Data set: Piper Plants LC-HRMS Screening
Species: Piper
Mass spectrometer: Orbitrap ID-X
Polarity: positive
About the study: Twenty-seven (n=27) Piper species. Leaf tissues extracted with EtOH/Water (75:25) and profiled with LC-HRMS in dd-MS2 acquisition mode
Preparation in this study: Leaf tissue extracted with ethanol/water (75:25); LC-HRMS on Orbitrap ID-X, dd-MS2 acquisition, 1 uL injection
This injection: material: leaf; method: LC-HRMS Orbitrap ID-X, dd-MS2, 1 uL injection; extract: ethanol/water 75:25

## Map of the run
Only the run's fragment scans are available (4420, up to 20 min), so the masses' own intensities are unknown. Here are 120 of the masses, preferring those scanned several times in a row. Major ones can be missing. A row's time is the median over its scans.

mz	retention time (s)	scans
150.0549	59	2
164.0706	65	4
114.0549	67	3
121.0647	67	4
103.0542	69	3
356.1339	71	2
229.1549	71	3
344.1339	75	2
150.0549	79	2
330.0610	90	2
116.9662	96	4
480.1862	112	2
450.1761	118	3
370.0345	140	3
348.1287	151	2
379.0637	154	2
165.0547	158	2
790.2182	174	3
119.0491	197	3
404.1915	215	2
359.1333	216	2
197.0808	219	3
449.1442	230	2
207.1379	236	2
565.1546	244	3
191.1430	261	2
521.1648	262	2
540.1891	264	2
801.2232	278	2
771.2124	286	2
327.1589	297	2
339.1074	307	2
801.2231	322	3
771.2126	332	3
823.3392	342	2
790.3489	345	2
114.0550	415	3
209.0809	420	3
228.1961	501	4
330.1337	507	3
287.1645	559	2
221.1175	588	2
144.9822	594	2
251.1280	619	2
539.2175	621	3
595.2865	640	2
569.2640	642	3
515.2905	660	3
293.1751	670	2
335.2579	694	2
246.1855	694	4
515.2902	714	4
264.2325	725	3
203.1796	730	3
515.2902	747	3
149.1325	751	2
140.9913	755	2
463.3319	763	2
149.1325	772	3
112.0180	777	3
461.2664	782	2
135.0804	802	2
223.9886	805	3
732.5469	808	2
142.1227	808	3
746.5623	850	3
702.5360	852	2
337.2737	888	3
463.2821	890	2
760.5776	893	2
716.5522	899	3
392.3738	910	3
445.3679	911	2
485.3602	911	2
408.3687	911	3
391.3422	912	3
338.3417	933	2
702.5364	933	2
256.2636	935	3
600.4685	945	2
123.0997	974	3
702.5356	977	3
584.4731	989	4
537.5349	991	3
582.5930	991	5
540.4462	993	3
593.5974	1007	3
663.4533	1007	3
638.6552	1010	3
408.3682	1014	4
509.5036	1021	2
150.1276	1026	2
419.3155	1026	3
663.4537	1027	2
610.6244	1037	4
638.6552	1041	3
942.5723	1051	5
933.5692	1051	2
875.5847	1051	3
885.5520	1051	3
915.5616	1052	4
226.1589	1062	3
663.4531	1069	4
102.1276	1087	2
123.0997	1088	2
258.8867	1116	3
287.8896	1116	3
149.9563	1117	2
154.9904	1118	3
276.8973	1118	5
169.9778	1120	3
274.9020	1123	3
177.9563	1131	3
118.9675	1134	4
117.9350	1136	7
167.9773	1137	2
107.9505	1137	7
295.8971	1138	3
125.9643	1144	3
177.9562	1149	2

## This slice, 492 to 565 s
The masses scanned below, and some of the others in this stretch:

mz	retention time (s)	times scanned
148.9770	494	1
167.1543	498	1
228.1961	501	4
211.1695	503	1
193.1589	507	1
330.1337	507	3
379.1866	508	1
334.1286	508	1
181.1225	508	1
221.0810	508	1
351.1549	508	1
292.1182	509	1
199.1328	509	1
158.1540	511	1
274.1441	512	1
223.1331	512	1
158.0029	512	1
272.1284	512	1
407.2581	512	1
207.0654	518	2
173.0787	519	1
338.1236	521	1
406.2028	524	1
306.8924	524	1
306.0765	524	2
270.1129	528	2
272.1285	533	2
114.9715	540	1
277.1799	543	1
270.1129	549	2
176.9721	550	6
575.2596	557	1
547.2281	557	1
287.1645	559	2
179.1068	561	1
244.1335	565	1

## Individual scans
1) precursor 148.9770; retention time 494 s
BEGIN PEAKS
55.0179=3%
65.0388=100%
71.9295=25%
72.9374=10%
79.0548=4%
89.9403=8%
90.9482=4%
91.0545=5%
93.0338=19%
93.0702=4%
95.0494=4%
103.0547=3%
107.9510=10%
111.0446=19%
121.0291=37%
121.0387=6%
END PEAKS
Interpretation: Unassigned.

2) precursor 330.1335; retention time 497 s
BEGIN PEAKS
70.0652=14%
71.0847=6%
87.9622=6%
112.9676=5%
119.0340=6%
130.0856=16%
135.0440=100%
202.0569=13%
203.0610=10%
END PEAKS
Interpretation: Ion formula probably C18H20NO5+. Estimated probability 0.63.
Chance of each structure: 12% dipiperonylaminoethanol, OCCN(Cc1ccc2c(c1)OCO2)Cc1ccc2c(c1)OCO2 as [M+H]+; 3% [4-(3-methoxy-3-oxoprop-1-enyl)phenyl] 4-methoxybenzoate, COC(=O)C=Cc1ccc(OC(=O)c2ccc(OC)cc2)cc1 as [M+NH4]+; 85% something else
Annotated peaks: m/z 70.0652 C4H8N+; m/z 71.0847 C5H11+; m/z 119.0340 C4H7O4+; m/z 130.0856 C6H12NO2+; m/z 135.0440 C8H7O2+

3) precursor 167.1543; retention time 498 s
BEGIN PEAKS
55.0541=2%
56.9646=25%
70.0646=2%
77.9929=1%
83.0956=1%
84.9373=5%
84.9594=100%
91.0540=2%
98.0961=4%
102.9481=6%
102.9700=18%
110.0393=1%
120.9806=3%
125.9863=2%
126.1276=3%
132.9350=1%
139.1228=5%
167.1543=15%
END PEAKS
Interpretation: Ion formula probably C10H19N2+. The call may need more than this one scan. Much of the strong signal is not assigned to this ion.

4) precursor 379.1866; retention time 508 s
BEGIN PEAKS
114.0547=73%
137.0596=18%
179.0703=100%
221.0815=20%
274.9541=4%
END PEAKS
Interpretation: Ion formula probably C19H27N2O6+. Estimated probability 0.76.
Annotated peaks: m/z 114.0547 C5H8NO2+; m/z 137.0596 C8H9O2+; m/z 179.0703 C10H11O3+

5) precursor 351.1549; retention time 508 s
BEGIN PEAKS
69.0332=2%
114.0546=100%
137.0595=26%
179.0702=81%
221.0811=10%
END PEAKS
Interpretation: Ion formula probably C17H23N2O6+. Estimated probability 0.68.
Annotated peaks: m/z 114.0546 C5H8NO2+; m/z 137.0595 C8H9O2+; m/z 179.0702 C10H11O3+; m/z 221.0811 C12H13O4+

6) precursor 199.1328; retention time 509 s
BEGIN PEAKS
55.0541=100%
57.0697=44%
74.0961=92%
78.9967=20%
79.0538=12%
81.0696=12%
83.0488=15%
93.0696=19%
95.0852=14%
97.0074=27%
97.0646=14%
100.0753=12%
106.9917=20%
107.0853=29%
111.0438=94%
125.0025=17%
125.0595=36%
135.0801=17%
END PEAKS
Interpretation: Likely formula C11H18O3 ([M+H]+, ion C11H19O3+). Estimated probability 0.82.
Annotated peaks: m/z 55.0541 C4H7+; m/z 57.0697 C4H9+; m/z 79.0538 C6H7+; m/z 81.0696 C6H9+; m/z 83.0488 C5H7O+; m/z 93.0696 C7H9+; m/z 95.0852 C7H11+; m/z 97.0646 C6H9O+; m/z 107.0853 C8H11+ (C3H8O3 lost); m/z 111.0438 C6H7O2+ (C5H12O lost); m/z 125.0595 C7H9O2+ (C4H10O lost); m/z 135.0801 C9H11O+

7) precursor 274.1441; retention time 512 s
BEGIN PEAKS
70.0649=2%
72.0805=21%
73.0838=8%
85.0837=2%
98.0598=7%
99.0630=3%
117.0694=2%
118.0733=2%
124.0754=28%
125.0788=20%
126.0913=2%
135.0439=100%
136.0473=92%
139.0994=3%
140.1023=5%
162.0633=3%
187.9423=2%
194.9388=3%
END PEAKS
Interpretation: Ion formula probably C16H20NO3+. A better scan would help confirm this. Estimated probability 0.77.
Annotated peaks: m/z 72.0805 C4H10N+; m/z 98.0598 C5H8NO+; m/z 124.0754 C7H10NO+; m/z 135.0439 C8H7O2+

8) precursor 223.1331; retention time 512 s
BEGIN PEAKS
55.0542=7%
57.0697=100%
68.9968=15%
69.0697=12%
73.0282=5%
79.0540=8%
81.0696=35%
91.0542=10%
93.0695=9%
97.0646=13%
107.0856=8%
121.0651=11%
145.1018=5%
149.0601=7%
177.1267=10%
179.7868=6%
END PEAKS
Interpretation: Ion formula C13H19O3+; adduct and structure open. Estimated probability 1.00.
Annotated peaks: m/z 55.0542 C4H7+; m/z 57.0697 C4H9+; m/z 68.9968 C3HO2+; m/z 69.0697 C5H9+; m/z 73.0282 C3H5O2+; m/z 79.0540 C6H7+; m/z 81.0696 C6H9+; m/z 91.0542 C7H7+; m/z 93.0695 C7H9+; m/z 97.0646 C6H9O+; m/z 107.0856 C8H11+; m/z 121.0651 C8H9O+; m/z 145.1018 C11H13+ (C2H6O3 lost); m/z 149.0601 C9H9O2+ (C4H10O lost); m/z 177.1267 C12H17O+ (CH2O2 lost)

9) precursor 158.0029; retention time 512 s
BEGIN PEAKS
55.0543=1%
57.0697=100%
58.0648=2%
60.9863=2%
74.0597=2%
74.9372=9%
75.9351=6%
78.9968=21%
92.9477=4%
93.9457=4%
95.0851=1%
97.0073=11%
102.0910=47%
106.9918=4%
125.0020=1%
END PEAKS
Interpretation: No confident match or formula.

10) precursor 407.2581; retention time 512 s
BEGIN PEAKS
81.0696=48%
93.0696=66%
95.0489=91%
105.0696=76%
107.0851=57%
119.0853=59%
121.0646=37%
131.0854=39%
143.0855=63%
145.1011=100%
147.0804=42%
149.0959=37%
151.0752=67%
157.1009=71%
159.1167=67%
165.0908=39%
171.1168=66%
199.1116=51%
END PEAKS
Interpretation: Ion formula probably C27H35O3+. Estimated probability 0.84.
Annotated peaks: m/z 81.0696 C6H9+; m/z 93.0696 C7H9+; m/z 95.0489 C6H7O+; m/z 105.0696 C8H9+; m/z 107.0851 C8H11+; m/z 119.0853 C9H11+; m/z 121.0646 C8H9O+; m/z 131.0854 C10H11+; m/z 143.0855 C11H11+; m/z 145.1011 C11H13+; m/z 147.0804 C10H11O+; m/z 149.0959 C10H13O+; m/z 151.0752 C9H11O2+; m/z 157.1009 C12H13+; m/z 159.1167 C12H15+; m/z 165.0908 C10H13O2+; m/z 171.1168 C13H15+; m/z 199.1116 C14H15O+

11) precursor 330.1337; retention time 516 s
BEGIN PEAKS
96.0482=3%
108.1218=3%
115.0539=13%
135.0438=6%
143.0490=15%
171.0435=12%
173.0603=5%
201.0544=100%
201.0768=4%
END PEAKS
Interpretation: Ion formula C18H20NO5+; adduct and structure open. Estimated probability 1.00. Class: Benzodioxoles.
Annotated peaks: m/z 115.0539 C9H7+; m/z 135.0438 C8H7O2+; m/z 143.0490 C10H7O+; m/z 171.0435 C11H7O2+; m/z 173.0603 C11H9O2+; m/z 201.0544 C12H9O3+

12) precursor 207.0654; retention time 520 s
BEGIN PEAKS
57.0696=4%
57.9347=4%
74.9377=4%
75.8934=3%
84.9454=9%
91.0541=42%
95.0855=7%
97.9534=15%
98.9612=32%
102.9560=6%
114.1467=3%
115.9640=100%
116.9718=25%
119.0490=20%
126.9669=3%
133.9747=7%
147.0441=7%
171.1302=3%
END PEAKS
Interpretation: Ion formula C11H11O4+; adduct and structure open. Much of the strong signal is not assigned to this ion.

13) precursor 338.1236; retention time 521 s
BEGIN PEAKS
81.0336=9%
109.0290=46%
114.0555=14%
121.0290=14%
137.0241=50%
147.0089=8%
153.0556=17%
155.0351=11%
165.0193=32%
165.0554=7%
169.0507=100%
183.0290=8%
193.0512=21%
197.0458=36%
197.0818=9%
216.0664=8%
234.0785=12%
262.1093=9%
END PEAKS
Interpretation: Low-mass fragments fit 169.0507 C9H5N4+, 81.0336 C5H5O+.

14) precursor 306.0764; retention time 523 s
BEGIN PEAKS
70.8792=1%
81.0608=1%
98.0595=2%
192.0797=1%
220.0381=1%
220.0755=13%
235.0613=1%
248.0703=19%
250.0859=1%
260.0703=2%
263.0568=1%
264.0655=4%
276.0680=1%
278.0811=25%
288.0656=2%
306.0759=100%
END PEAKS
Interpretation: Ion formula C18H12NO4+; adduct and structure open. Estimated probability 1.00.
Annotated peaks: m/z 192.0797 C14H10N+; m/z 220.0755 C15H10NO+ (C3H2O3 lost); m/z 248.0703 C16H10NO2+ (C2H2O2 lost); m/z 250.0859 C16H12NO2+ (C2O2 lost); m/z 260.0703 C17H10NO2+ (CH2O2 lost); m/z 264.0655 C16H10NO3+ (C2H2O lost); m/z 278.0811 C17H12NO3+ (CO lost); m/z 288.0656 C18H10NO3+ (H2O lost); m/z 306.0759 C18H12NO4+ (precursor)

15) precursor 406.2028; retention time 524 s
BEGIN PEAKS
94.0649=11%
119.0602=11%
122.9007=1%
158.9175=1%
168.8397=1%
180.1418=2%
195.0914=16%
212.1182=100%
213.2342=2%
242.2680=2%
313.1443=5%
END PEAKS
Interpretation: Ion formula C26H24N5+; adduct and structure open. Estimated probability 0.98. Class: Benzene and substituted derivatives.
Annotated peaks: m/z 94.0649 C6H8N+; m/z 119.0602 C7H7N2+; m/z 195.0914 C13H11N2+; m/z 212.1182 C13H14N3+; m/z 313.1443 C20H17N4+ (C6H7N lost)

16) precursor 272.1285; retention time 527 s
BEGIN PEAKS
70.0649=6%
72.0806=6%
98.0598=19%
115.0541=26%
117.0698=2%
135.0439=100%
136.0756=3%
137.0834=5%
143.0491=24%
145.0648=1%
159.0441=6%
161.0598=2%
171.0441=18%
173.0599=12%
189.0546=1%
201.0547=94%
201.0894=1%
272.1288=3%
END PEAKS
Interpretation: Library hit: Piperyline; C16H17NO3; [M+H]+; O=C(C=CC=Cc1ccc2c(c1)OCO2)N1CCCC1. Class: Organoheterocyclic compounds / Benzodioxoles.
Annotated peaks: m/z 98.0598 C5H8NO+ from *C(=O)N1CCCC1; m/z 115.0541 C9H7+; m/z 117.0698 C9H9+; m/z 135.0439 C8H7O2+; m/z 136.0756 C8H10NO+; m/z 143.0491 C10H7O+; m/z 145.0648 C10H9O+; m/z 159.0441 C10H7O2+; m/z 171.0441 C11H7O2+; m/z 173.0599 C11H9O2+ from *C=CC=Cc1ccc2c(c1)OCO2; m/z 201.0547 C12H9O3+ from *C(=O)C=CC=Cc1ccc2c(c1)OCO2; m/z 272.1288 C16H18NO3+ (precursor)

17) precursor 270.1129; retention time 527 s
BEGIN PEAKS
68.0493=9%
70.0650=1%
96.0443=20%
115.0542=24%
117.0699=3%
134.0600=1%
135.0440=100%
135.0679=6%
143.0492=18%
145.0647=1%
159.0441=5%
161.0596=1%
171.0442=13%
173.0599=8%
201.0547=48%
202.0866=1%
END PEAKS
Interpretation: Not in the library, but it fragments like Piperine (O=C(C=CC=Cc1ccc2c(c1)OCO2)N1CCCCC1) offset by -16.0313 = -CH4. Likely C16H15NO3, observed as [M+H]+.
Annotated peaks: m/z 68.0493 C4H6N+; m/z 70.0650 C4H8N+; m/z 96.0443 C5H6NO+; m/z 115.0542 C9H7+; m/z 117.0699 C9H9+; m/z 134.0600 C8H8NO+; m/z 135.0440 C8H7O2+; m/z 143.0492 C10H7O+; m/z 145.0647 C10H9O+; m/z 159.0441 C10H7O2+; m/z 171.0442 C11H7O2+ (C5H9NO lost); m/z 173.0599 C11H9O2+ (C5H7NO lost); m/z 201.0547 C12H9O3+ (C4H7N lost); m/z 202.0866 C12H12NO2+ (C4H4O lost)

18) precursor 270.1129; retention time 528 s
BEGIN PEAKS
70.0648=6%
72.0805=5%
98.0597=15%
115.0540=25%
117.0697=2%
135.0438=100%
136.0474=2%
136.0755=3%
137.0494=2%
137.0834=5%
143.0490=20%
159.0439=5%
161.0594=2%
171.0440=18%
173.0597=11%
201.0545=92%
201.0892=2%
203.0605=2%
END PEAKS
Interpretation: Likely formula C16H15NO3 ([M+H]+, ion C16H16NO3+). Estimated probability 0.97. Class: Benzodioxoles.
Chance of each structure for C16H15NO3 [M+H]+: 12% O=C(C=CC=Cc1ccc2c(c1)OCO2)N1C=CCC1 (in silico); 88% something else
Annotated peaks: m/z 70.0648 C4H8N+; m/z 72.0805 C4H10N+; m/z 98.0597 C5H8NO+; m/z 115.0540 C9H7+; m/z 135.0438 C8H7O2+; m/z 143.0490 C10H7O+; m/z 159.0439 C10H7O2+; m/z 171.0440 C11H7O2+ (C5H9NO lost); m/z 173.0597 C11H9O2+ (C5H7NO lost); m/z 201.0545 C12H9O3+ (C4H7N lost)

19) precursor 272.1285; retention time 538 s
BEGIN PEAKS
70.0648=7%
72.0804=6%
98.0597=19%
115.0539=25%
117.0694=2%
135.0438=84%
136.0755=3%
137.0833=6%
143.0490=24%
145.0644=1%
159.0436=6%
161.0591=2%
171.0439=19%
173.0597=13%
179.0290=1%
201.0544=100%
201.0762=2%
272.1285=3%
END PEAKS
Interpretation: Piperyline, C16H17NO3, [M+H]+, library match (level 2). SMILES O=C(C=CC=Cc1ccc2c(c1)OCO2)N1CCCC1. Compound class: Organoheterocyclic compounds / Benzodioxoles.
Annotated peaks: m/z 98.0597 C5H8NO+ from *C(=O)N1CCCC1; m/z 115.0539 C9H7+; m/z 117.0694 C9H9+; m/z 135.0438 C8H7O2+; m/z 136.0755 C8H10NO+; m/z 143.0490 C10H7O+; m/z 145.0644 C10H9O+; m/z 159.0436 C10H7O2+; m/z 171.0439 C11H7O2+; m/z 173.0597 C11H9O2+ from *C=CC=Cc1ccc2c(c1)OCO2; m/z 201.0544 C12H9O3+ from *C(=O)C=CC=Cc1ccc2c(c1)OCO2; m/z 272.1285 C16H18NO3+ (precursor)

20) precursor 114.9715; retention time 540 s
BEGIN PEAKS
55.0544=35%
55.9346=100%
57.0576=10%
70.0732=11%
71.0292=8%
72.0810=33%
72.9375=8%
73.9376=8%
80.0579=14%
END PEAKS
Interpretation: Probably not a sample metabolite as such: iron adduct ion, FeC2H5NO+. Estimated probability 0.97.

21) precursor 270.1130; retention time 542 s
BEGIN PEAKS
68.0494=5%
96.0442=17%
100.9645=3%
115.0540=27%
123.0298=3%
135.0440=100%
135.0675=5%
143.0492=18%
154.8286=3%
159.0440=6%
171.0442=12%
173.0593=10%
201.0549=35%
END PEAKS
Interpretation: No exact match. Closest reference: Piperine, O=C(C=CC=Cc1ccc2c(c1)OCO2)N1CCCCC1 ([M+H]+ 286.1438), shifted by -16.0313 (-CH4). Formula C16H15NO3, [M+H]+. The link is tentative.
Annotated peaks: m/z 68.0494 C4H6N+; m/z 96.0442 C5H6NO+; m/z 115.0540 C9H7+; m/z 135.0440 C8H7O2+; m/z 143.0492 C10H7O+; m/z 159.0440 C10H7O2+; m/z 171.0442 C11H7O2+ (C5H9NO lost); m/z 173.0593 C11H9O2+ (C5H7NO lost); m/z 201.0549 C12H9O3+ (C4H7N lost)

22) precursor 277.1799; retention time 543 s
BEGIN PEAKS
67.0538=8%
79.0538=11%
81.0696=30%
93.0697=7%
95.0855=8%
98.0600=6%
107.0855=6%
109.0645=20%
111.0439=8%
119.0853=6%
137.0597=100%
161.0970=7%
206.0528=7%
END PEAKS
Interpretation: Ion formula C17H25O3+; adduct and structure open. Estimated probability 1.00.
Annotated peaks: m/z 67.0538 C5H7+; m/z 79.0538 C6H7+; m/z 81.0696 C6H9+; m/z 93.0697 C7H9+; m/z 95.0855 C7H11+; m/z 107.0855 C8H11+; m/z 109.0645 C7H9O+; m/z 111.0439 C6H7O2+; m/z 119.0853 C9H11+; m/z 137.0597 C8H9O2+

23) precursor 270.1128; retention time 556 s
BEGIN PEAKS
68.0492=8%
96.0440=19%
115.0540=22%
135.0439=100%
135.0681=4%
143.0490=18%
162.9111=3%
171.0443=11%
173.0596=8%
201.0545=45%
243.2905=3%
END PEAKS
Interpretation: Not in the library, but it fragments like Piperine (O=C(C=CC=Cc1ccc2c(c1)OCO2)N1CCCCC1) offset by -16.0313 = -CH4. Likely C16H15NO3, observed as [M+H]+. The link is tentative.
Annotated peaks: m/z 68.0492 C4H6N+; m/z 96.0440 C5H6NO+; m/z 115.0540 C9H7+; m/z 135.0439 C8H7O2+; m/z 143.0490 C10H7O+; m/z 171.0443 C11H7O2+ (C5H9NO lost); m/z 173.0596 C11H9O2+ (C5H7NO lost); m/z 201.0545 C12H9O3+ (C4H7N lost)

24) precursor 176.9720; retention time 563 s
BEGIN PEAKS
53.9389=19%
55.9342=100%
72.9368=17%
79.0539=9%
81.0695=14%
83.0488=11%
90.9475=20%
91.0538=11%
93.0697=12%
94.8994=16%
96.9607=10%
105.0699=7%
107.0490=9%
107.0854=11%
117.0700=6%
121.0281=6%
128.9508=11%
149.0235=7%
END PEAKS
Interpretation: Likely inorganic or metal-containing ion. Estimated probability 0.80.

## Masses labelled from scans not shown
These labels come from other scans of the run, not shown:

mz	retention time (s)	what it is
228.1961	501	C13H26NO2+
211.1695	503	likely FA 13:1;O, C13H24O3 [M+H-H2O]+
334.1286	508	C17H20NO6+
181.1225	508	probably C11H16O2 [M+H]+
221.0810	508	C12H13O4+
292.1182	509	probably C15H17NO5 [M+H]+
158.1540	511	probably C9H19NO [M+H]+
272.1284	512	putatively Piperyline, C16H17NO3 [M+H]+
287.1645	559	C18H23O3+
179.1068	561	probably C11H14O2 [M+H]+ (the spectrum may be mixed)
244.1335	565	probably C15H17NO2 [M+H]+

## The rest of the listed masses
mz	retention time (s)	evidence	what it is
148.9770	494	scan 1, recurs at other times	not assigned (perhaps background, or a peak's tail)
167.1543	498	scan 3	tentatively C10H19N2+ (the spectrum may be mixed)
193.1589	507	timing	probably [M+H-2H2O]+ of the molecule that gives 211.1695 (likely FA 13:1;O)
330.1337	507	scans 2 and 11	tentatively C18H20NO5+
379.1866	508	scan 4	tentatively C19H27N2O6+
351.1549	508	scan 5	tentatively C17H23N2O6+
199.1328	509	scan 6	probably C11H18O3 [M+H]+
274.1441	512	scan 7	tentatively C16H20NO3+
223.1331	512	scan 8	C13H19O3+
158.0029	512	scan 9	not assigned
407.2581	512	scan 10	tentatively C27H35O3+
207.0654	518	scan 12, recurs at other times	probably C11H11O4+ (the spectrum may be mixed) (perhaps background, or a peak's tail)
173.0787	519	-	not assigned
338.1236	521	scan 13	not assigned
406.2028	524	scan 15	C26H24N5+
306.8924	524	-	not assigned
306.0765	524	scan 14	C18H12NO4+
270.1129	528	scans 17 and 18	probably C16H15NO3 [M+H]+
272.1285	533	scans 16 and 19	putatively Piperyline, C16H17NO3 [M+H]+
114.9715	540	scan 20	probably an iron adduct ion
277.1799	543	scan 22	C17H25O3+
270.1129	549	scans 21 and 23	probably C16H15NO3 [M+H]+
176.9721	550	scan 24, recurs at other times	probably an inorganic or metal-containing ion (perhaps background, or a peak's tail)
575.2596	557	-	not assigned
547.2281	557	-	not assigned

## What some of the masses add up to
- At 503 s, 2 masses probably come from one molecule, likely FA 13:1;O (C13H24O3): 211.1695 [M+H-H2O]+ and 193.1589 [M+H-2H2O]+.